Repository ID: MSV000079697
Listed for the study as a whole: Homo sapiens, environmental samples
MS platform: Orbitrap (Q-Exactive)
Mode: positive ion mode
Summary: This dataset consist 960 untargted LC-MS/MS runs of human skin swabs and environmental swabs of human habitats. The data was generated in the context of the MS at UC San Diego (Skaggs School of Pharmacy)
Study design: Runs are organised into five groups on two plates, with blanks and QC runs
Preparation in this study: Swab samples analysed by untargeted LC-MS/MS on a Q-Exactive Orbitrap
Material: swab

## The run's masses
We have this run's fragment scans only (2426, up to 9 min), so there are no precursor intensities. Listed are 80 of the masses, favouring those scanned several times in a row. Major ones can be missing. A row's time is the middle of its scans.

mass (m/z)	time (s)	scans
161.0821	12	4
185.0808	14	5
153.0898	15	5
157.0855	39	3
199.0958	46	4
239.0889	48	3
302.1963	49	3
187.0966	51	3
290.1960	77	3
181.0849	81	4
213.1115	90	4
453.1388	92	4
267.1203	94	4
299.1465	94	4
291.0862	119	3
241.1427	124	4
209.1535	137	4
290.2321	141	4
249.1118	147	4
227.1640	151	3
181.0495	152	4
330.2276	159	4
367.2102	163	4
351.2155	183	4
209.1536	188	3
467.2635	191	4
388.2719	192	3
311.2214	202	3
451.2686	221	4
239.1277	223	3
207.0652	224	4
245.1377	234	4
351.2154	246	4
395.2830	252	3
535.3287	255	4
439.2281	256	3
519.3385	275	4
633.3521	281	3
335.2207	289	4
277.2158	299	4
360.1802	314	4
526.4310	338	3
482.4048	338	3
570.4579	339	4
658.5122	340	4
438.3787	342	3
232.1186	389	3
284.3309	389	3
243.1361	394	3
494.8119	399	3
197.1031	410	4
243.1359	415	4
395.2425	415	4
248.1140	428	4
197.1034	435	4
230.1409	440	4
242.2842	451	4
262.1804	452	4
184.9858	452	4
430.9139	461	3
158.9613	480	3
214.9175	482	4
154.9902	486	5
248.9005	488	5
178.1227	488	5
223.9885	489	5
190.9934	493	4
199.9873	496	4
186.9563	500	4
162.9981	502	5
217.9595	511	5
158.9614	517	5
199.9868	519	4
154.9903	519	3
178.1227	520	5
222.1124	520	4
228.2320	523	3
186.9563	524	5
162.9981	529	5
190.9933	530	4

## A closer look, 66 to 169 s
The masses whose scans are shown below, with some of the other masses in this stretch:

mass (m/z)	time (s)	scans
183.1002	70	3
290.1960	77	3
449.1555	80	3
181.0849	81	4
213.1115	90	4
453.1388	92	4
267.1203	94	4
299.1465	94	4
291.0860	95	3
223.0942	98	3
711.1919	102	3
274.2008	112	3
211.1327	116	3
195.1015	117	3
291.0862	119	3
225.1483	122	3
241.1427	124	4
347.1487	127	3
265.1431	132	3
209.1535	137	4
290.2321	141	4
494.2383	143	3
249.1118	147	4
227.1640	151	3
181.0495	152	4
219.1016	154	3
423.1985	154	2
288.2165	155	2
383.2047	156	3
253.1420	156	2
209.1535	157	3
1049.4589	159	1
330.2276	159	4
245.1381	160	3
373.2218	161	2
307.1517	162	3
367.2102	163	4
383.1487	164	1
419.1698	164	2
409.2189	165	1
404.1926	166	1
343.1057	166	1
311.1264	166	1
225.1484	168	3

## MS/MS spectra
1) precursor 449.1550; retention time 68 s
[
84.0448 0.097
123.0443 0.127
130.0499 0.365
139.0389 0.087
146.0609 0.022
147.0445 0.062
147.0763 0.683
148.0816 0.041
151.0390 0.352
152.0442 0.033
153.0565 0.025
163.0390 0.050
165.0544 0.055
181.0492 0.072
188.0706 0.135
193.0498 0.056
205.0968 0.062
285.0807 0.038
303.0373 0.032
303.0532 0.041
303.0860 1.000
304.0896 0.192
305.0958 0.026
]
Ion C21H25N2O9+, likely [M+H]+ of C21H24N2O9; structure open. (p = 0.88).
Fragment ions:
- 84.0448: C4H6NO+
- 123.0443: C7H7O2+
- 130.0499: C5H8NO3+
- 139.0389: C7H7O3+
- 147.0445: C9H7O2+
- 147.0763: C5H11N2O3+
- 151.0390: C8H7O3+
- 163.0390: C9H7O3+
- 165.0544: C9H9O3+
- 181.0492: C9H9O4+
- 188.0706: C11H10NO2+
- 193.0498: C10H9O4+
- 205.0968: C11H13N2O2+
- 303.0860: C16H15O6+
Ranked candidates for C21H24N2O9 [M+H]+:
- 15% NC(=O)CCC(NCc1c(O)cc(O)c2c1OC(c1ccc(O)c(O)c1)C(O)C2)C(=O)O (in silico)
- 85% something else

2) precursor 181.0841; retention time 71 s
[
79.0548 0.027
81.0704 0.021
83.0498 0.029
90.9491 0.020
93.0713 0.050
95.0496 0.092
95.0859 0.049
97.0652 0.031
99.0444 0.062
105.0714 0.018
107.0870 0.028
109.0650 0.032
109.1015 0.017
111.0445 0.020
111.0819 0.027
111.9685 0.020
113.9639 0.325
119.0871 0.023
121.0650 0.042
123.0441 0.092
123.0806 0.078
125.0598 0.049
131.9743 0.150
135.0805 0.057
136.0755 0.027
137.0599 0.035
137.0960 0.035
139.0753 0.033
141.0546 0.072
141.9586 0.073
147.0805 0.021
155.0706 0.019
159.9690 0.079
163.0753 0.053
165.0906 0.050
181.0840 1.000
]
Best ion formula, uncertain: C8H14NaO3+. The call may need more than this one scan.

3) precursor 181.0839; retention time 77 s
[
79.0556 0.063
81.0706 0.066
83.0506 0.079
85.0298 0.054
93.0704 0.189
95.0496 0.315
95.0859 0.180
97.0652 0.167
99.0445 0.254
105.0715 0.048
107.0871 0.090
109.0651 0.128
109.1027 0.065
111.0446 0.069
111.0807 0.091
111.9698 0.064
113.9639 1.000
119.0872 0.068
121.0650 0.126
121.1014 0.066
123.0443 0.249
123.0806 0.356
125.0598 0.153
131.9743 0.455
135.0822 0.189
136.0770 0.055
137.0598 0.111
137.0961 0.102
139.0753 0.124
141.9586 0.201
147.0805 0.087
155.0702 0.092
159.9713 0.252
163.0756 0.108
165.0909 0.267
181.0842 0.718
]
Best ion formula, uncertain: C8H14NaO3+. The call may need more than this one scan.

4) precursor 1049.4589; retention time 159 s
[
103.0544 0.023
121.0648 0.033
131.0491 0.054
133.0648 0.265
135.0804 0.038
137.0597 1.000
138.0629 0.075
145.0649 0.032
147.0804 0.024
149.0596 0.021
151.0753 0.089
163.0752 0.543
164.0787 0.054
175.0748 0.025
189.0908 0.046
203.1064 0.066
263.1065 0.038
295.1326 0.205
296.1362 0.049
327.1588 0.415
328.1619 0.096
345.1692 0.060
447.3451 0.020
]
Best ion formula, uncertain: C52H73O22+. (p = 0.89).
Fragment ions:
- 131.0491: C9H7O+
- 133.0648: C9H9O+
- 137.0597: C8H9O2+
- 151.0753: C9H11O2+
- 163.0752: C10H11O2+
- 189.0908: C12H13O2+
- 203.1064: C13H15O2+
- 295.1326: C19H19O3+
- 327.1588: C20H23O4+
- 345.1692: C20H25O5+

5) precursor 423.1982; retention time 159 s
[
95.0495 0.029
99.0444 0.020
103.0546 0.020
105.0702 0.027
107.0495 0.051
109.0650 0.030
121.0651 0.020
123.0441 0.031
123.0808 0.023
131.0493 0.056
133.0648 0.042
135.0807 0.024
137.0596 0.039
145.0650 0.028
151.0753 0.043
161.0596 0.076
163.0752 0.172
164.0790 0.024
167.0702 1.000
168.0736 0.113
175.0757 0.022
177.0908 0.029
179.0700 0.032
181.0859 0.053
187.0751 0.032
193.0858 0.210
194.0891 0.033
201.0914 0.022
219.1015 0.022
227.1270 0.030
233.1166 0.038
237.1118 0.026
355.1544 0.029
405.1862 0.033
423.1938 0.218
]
Ranked ion formulas (unconfirmed): C17H31N2O10+ 0.39. Fragments with one fitting formula: 107.0495 C7H7O+.

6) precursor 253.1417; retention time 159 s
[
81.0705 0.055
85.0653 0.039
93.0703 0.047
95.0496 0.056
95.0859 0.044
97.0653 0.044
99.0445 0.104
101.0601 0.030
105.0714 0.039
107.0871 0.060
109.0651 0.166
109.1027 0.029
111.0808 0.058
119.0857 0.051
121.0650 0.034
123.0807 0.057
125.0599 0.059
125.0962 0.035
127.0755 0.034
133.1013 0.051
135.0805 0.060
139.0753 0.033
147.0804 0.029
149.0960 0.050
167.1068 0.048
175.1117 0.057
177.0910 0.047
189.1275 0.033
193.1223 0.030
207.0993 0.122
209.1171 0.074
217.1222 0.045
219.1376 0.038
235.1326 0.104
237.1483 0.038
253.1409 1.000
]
Best ion formula, uncertain: C12H22NaO4+. The call may need more than this one scan. (p = 0.60).
Fragment ions:
- 81.0705: C6H9+
- 85.0653: C5H9O+
- 93.0703: C7H9+
- 95.0496: C6H7O+
- 95.0859: C7H11+
- 97.0653: C6H9O+
- 99.0445: C5H7O2+
- 101.0601: C5H9O2+
- 109.0651: C7H9O+
- 111.0808: C7H11O+
- 119.0857: C9H11+
- 121.0650: C8H9O+
- 125.0599: C7H9O2+
- 127.0755: C7H11O2+
- 133.1013: C10H13+
- 139.0753: C8H11O2+
- 147.0804: C10H11O+
- 149.0960: C10H13O+
- 167.1068: C10H15O2+
- 175.1117: C12H15O+
- 193.1223: C12H17O2+
- 207.0993: C10H16NaO3+ loss of C2H6O
- 253.1409: C12H22NaO4+ (precursor)

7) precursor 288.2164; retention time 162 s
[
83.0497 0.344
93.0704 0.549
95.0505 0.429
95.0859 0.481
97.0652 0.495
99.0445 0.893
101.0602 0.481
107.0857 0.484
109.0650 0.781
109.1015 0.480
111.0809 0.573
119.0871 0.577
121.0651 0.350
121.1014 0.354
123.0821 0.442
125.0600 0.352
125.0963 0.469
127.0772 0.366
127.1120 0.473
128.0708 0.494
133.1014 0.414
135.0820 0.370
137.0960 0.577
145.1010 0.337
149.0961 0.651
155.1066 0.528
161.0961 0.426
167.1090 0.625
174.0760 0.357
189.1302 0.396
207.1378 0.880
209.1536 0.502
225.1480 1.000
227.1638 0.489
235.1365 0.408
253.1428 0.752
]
Ion formula C15H30NO4+; adduct and structure open. A better scan would help confirm this. (p = 0.93).
Fragment ions:
- 83.0497: C5H7O+
- 93.0704: C7H9+
- 95.0859: C7H11+
- 97.0652: C6H9O+
- 99.0445: C5H7O2+
- 101.0602: C5H9O2+
- 107.0857: C8H11+
- 109.0650: C7H9O+
- 109.1015: C8H13+
- 111.0809: C7H11O+
- 121.0651: C8H9O+
- 121.1014: C9H13+
- 125.0600: C7H9O2+
- 127.1120: C8H15O+
- 133.1014: C10H13+
- 137.0960: C9H13O+
- 145.1010: C11H13+
- 149.0961: C10H13O+
- 155.1066: C9H15O2+
- 174.0760: C7H12NO4+
- 207.1378: C13H19O2+
- 209.1536: C13H21O2+
- 225.1480: C13H21O3+
- 227.1638: C13H23O3+ loss of C2H7NO

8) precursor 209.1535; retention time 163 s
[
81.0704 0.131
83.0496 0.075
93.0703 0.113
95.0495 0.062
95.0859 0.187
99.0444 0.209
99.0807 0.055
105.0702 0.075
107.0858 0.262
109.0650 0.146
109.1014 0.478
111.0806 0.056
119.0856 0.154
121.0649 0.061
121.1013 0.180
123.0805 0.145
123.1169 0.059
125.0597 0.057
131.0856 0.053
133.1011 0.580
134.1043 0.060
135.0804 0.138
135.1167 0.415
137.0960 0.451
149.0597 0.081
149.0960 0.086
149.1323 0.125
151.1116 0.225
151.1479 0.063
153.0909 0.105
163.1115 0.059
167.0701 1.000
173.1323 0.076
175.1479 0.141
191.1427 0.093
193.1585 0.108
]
Ion formula C13H21O2+; adduct and structure open. (p = 1.00).
Fragment ions:
- 81.0704: C6H9+
- 83.0496: C5H7O+
- 93.0703: C7H9+
- 95.0495: C6H7O+
- 95.0859: C7H11+
- 99.0444: C5H7O2+
- 99.0807: C6H11O+
- 105.0702: C8H9+
- 107.0858: C8H11+
- 109.0650: C7H9O+
- 109.1014: C8H13+
- 111.0806: C7H11O+ loss of C6H10O
- 119.0856: C9H11+ loss of C4H10O2
- 121.0649: C8H9O+ loss of C5H12O
- 121.1013: C9H13+ loss of C4H8O2
- 123.1169: C9H15+ loss of C4H6O2
- 125.0597: C7H9O2+ loss of C6H12
- 131.0856: C10H11+
- 133.1011: C10H13+ loss of C3H8O2
- 135.1167: C10H15+ loss of C3H6O2
- 137.0960: C9H13O+ loss of C4H8O
- 149.0960: C10H13O+ loss of C3H8O
- 149.1323: C11H17+ loss of C2H4O2
- 151.1116: C10H15O+ loss of C3H6O
- 151.1479: C11H19+ loss of C2H2O2
- 153.0909: C9H13O2+ loss of C4H8
- 163.1115: C11H15O+ loss of C2H6O
- 173.1323: C13H17+ loss of 2 H2O
- 191.1427: C13H19O+ loss of H2O

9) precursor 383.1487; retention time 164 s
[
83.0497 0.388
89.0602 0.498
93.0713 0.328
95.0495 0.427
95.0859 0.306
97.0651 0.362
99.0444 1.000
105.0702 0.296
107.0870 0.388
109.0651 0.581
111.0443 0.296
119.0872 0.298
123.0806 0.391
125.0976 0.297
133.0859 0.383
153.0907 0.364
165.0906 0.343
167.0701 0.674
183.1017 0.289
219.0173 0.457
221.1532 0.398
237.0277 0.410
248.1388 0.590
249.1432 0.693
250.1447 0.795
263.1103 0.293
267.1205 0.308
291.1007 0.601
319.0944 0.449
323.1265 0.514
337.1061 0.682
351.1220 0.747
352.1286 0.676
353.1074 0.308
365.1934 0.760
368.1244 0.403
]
Neutral losses: CH4O to 351.1220. Fragments with one fitting formula: 133.0859 C6H13O3+, 111.0443 C6H7O2+, 109.0651 C7H9O+, 105.0702 C8H9+, 99.0444 C5H7O2+, 97.0651 C6H9O+, 95.0859 C7H11+, 95.0495 C6H7O+, 89.0602 C4H9O2+, 83.0497 C5H7O+.

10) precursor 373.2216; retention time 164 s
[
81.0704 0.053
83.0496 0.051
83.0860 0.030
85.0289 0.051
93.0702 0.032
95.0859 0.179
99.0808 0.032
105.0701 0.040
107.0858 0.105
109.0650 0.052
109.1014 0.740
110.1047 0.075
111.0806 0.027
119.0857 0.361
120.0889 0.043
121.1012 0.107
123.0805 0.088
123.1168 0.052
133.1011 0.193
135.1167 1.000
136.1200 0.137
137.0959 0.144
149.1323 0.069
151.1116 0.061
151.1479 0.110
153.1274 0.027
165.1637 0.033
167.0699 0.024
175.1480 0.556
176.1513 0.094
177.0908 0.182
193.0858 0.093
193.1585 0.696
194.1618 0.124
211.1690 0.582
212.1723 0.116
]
Ion C19H33O7+, likely [M+H]+ of C19H32O7; structure open. (p = 0.98). Class: Fatty Acyls.
Fragment ions:
- 81.0704: C6H9+
- 83.0496: C5H7O+
- 85.0289: C4H5O2+
- 95.0859: C7H11+
- 105.0701: C8H9+
- 107.0858: C8H11+
- 109.0650: C7H9O+
- 109.1014: C8H13+
- 119.0857: C9H11+
- 121.1012: C9H13+
- 123.1168: C9H15+
- 133.1011: C10H13+
- 135.1167: C10H15+
- 137.0959: C9H13O+
- 149.1323: C11H17+
- 151.1116: C10H15O+
- 151.1479: C11H19+
- 175.1480: C13H19+
- 177.0908: C11H13O2+
- 193.0858: C11H13O3+
- 193.1585: C13H21O+
- 211.1690: C13H23O2+
Ranked candidates for C19H32O7 [M+H]+:
- 12% CC1=CC(=O)CC(C)(C)C1CCC(C)OC1OC(CO)C(O)C(O)C1O
- 88% something else

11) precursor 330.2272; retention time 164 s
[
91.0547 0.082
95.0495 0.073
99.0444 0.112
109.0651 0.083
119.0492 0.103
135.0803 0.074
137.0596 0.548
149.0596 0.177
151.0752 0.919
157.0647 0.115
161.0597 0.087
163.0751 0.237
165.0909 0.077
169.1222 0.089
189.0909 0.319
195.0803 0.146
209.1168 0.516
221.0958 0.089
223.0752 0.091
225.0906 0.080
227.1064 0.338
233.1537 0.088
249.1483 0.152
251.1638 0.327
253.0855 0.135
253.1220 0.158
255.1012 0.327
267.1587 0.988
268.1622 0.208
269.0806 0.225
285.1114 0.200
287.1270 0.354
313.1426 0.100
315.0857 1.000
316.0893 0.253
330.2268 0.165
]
Ion C17H32NO5+, likely [M+NH4]+ of C17H28O5; structure open.

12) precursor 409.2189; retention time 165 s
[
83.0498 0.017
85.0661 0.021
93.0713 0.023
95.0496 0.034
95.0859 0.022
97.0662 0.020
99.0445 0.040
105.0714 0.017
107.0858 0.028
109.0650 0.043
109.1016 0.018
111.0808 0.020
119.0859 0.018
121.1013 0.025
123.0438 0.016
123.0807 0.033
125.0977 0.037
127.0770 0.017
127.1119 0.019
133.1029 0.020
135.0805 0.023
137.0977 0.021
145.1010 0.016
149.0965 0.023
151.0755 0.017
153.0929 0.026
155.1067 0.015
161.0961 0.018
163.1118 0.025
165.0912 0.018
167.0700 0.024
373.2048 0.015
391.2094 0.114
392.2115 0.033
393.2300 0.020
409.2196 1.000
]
Ion C20H34NaO7+, likely [M+Na]+ of C20H34O7; structure open. (p = 0.86).
Fragment ions:
- 83.0498: C5H7O+
- 95.0496: C6H7O+
- 95.0859: C7H11+
- 99.0445: C5H7O2+
- 107.0858: C8H11+
- 109.0650: C7H9O+
- 109.1016: C8H13+
- 111.0808: C7H11O+
- 119.0859: C9H11+
- 121.1013: C9H13+
- 123.0438: C7H7O2+
- 127.1119: C8H15O+
- 145.1010: C11H13+
- 149.0965: C10H13O+
- 151.0755: C9H11O2+
- 155.1067: C9H15O2+
- 161.0961: C11H13O+
- 163.1118: C11H15O+
- 165.0912: C10H13O2+
- 167.0700: C9H11O3+
- 391.2094: C20H32NaO6+ loss of H2O
- 409.2196: C20H34NaO7+ (precursor)

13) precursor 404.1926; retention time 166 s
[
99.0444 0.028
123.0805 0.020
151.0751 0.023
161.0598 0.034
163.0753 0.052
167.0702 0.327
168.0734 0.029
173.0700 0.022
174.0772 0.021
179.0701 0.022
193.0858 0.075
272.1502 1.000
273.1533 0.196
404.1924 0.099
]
Ion C19H26N5O5+, likely [M+H]+ of C19H25N5O5; structure open. (p = 0.85).
Fragment ions:
- 163.0753: C10H11O2+
- 167.0702: C9H11O3+
- 193.0858: C11H13O3+
- 272.1502: C14H18N5O+
- 404.1924: C19H26N5O5+ (precursor)
Ranked candidates for C19H25N5O5 [M+H]+:
- 18% CCCCCC(=O)Cc1cnc2c3ncn(C4OC(CO)C(O)C4O)c3ncn12 (in silico)
- 3% Nc1nc(C#CCCCC2(O)CCC2)nc2c1ncn2C1OC(CO)C(O)C1O
- 79% something else

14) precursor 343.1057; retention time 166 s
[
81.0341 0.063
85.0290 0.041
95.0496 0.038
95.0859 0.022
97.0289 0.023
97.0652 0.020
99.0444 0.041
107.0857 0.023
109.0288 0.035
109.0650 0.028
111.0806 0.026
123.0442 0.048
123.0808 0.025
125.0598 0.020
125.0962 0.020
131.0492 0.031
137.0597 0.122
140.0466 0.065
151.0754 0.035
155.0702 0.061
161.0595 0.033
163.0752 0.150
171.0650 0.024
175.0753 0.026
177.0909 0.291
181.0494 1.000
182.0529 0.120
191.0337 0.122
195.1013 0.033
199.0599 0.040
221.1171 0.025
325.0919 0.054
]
Ranked ion formulas (unconfirmed): C14H20N2O6P+ 0.57; C12H23O9S+ 0.37. The first would be C14H19N2O6P as [M+H]+. Under C14H20N2O6P+: assigned ions: 177.0909 C11H13O2+, 163.0752 C10H11O2+, 155.0702 C8H11O3+, 140.0466 C3H11NO3P+, 137.0597 C8H9O2+, 123.0442 C7H7O2+, 99.0444 C5H7O2+, 85.0290 C4H5O2+, 81.0341 C5H5O+.

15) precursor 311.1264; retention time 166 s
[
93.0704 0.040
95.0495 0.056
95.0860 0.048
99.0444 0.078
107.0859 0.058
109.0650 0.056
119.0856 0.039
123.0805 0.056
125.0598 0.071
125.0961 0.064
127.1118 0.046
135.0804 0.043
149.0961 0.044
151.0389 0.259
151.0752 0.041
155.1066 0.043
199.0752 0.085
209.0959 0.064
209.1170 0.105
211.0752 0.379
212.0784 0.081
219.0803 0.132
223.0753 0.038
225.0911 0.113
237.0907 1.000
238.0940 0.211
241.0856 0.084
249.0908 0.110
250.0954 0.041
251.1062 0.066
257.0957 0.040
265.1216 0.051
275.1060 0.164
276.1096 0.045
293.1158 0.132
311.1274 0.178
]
Best ion formula, uncertain: C19H19O4+. A better scan would help confirm this. (p = 0.57).
Fragment ions:
- 95.0495: C6H7O+
- 95.0860: C7H11+
- 99.0444: C5H7O2+
- 107.0859: C8H11+
- 109.0650: C7H9O+
- 125.0598: C7H9O2+
- 149.0961: C10H13O+
- 151.0389: C8H7O3+
- 151.0752: C9H11O2+
- 199.0752: C13H11O2+
- 209.0959: C15H13O+
- 211.0752: C14H11O2+
- 219.0803: C16H11O+ loss of C3H8O3
- 225.0911: C15H13O2+ loss of C4H6O2
- 237.0907: C16H13O2+ loss of C3H6O2
- 241.0856: C15H13O3+ loss of C4H6O
- 249.0908: C17H13O2+ loss of C2H6O2
- 251.1062: C17H15O2+ loss of C2H4O2
- 257.0957: C19H13O+ loss of 3 H2O
- 265.1216: C18H17O2+ loss of CH2O2
- 275.1060: C19H15O2+ loss of 2 H2O
- 311.1274: C19H19O4+ (precursor)
Ranked candidates for C19H18O4 [M+H]+:
- 10% O=C1CCc2ccc(O)c(c2)-c2cc(ccc2O)CCC2OC12
- 4% O=C1C=CCCc2ccc(O)c(c2)-c2cc(ccc2O)CC1O
- 86% something else

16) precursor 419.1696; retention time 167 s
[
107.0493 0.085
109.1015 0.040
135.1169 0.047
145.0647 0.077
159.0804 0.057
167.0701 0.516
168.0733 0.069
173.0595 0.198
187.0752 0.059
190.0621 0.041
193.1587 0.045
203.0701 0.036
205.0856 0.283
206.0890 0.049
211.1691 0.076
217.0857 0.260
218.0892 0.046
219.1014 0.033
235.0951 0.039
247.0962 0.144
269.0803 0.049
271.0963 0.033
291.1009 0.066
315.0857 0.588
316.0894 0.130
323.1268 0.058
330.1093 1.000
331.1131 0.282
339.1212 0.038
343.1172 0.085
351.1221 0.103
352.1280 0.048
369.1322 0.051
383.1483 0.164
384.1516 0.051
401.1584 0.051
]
Likely syringaresinol, COc1cc(C2OCC3C(c4cc(OC)c(O)c(OC)c4)OCC23)cc(OC)c1O or a close isomer (C22H26O8, [M+H]+). (p = 0.79).
Fragment ions:
- 107.0493: C7H7O+
- 135.1169: C10H15+
- 145.0647: C10H9O+
- 159.0804: C11H11O+
- 167.0701: C9H11O3+
- 173.0595: C11H9O2+
- 187.0752: C12H11O2+
- 193.1587: C13H21O+
- 205.0856: C12H13O3+
- 217.0857: C13H13O3+
- 247.0962: C14H15O4+
- 269.0803: C16H13O4+
- 291.1009: C19H15O3+
- 315.0857: C17H15O6+
- 323.1268: C20H19O4+
- 330.1093: C18H18O6+•
- 343.1172: C19H19O6+ loss of C3H8O2
- 351.1221: C21H19O5+
- 369.1322: C21H21O6+
- 383.1483: C22H23O6+ loss of 2 H2O
- 401.1584: C22H25O7+ loss of H2O
Ranked candidates for C22H26O8 [M+H]+:
- 43% syringaresinol, COc1cc(C2OCC3C(c4cc(OC)c(O)c(OC)c4)OCC23)cc(OC)c1O
- 57% something else

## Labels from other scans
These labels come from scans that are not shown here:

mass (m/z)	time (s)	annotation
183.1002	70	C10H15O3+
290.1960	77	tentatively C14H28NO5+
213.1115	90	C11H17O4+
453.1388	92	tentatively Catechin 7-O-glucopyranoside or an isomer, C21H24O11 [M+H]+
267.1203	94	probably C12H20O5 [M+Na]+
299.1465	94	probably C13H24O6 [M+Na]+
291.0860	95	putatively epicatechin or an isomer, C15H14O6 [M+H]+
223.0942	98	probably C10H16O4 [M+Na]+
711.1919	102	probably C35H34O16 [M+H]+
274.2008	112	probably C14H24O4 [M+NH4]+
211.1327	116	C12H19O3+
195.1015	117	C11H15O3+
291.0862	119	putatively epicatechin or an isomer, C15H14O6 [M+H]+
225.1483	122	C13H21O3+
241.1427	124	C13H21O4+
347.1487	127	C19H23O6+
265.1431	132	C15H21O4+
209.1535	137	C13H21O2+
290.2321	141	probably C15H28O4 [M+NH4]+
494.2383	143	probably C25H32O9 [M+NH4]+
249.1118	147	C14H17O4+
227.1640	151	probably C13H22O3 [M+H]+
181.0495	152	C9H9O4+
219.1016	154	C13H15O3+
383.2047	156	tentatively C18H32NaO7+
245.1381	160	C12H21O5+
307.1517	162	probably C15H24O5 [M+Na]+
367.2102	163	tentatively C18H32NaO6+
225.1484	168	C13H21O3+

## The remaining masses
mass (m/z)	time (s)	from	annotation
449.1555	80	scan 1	probably C21H24N2O9 [M+H]+
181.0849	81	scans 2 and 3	tentatively C8H14NaO3+
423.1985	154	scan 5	no label
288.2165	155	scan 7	probably C15H30NO4+
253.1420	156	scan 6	tentatively C12H22NaO4+
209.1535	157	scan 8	C13H21O2+
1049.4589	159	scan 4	tentatively C52H73O22+
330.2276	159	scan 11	probably C17H28O5 [M+NH4]+
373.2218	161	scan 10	probably C19H32O7 [M+H]+
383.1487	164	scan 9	no label
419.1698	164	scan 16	likely syringaresinol or an isomer, C22H26O8 [M+H]+
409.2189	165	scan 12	probably C20H34O7 [M+Na]+
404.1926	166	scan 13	probably C19H25N5O5 [M+H]+
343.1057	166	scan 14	no label
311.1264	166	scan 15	tentatively C19H19O4+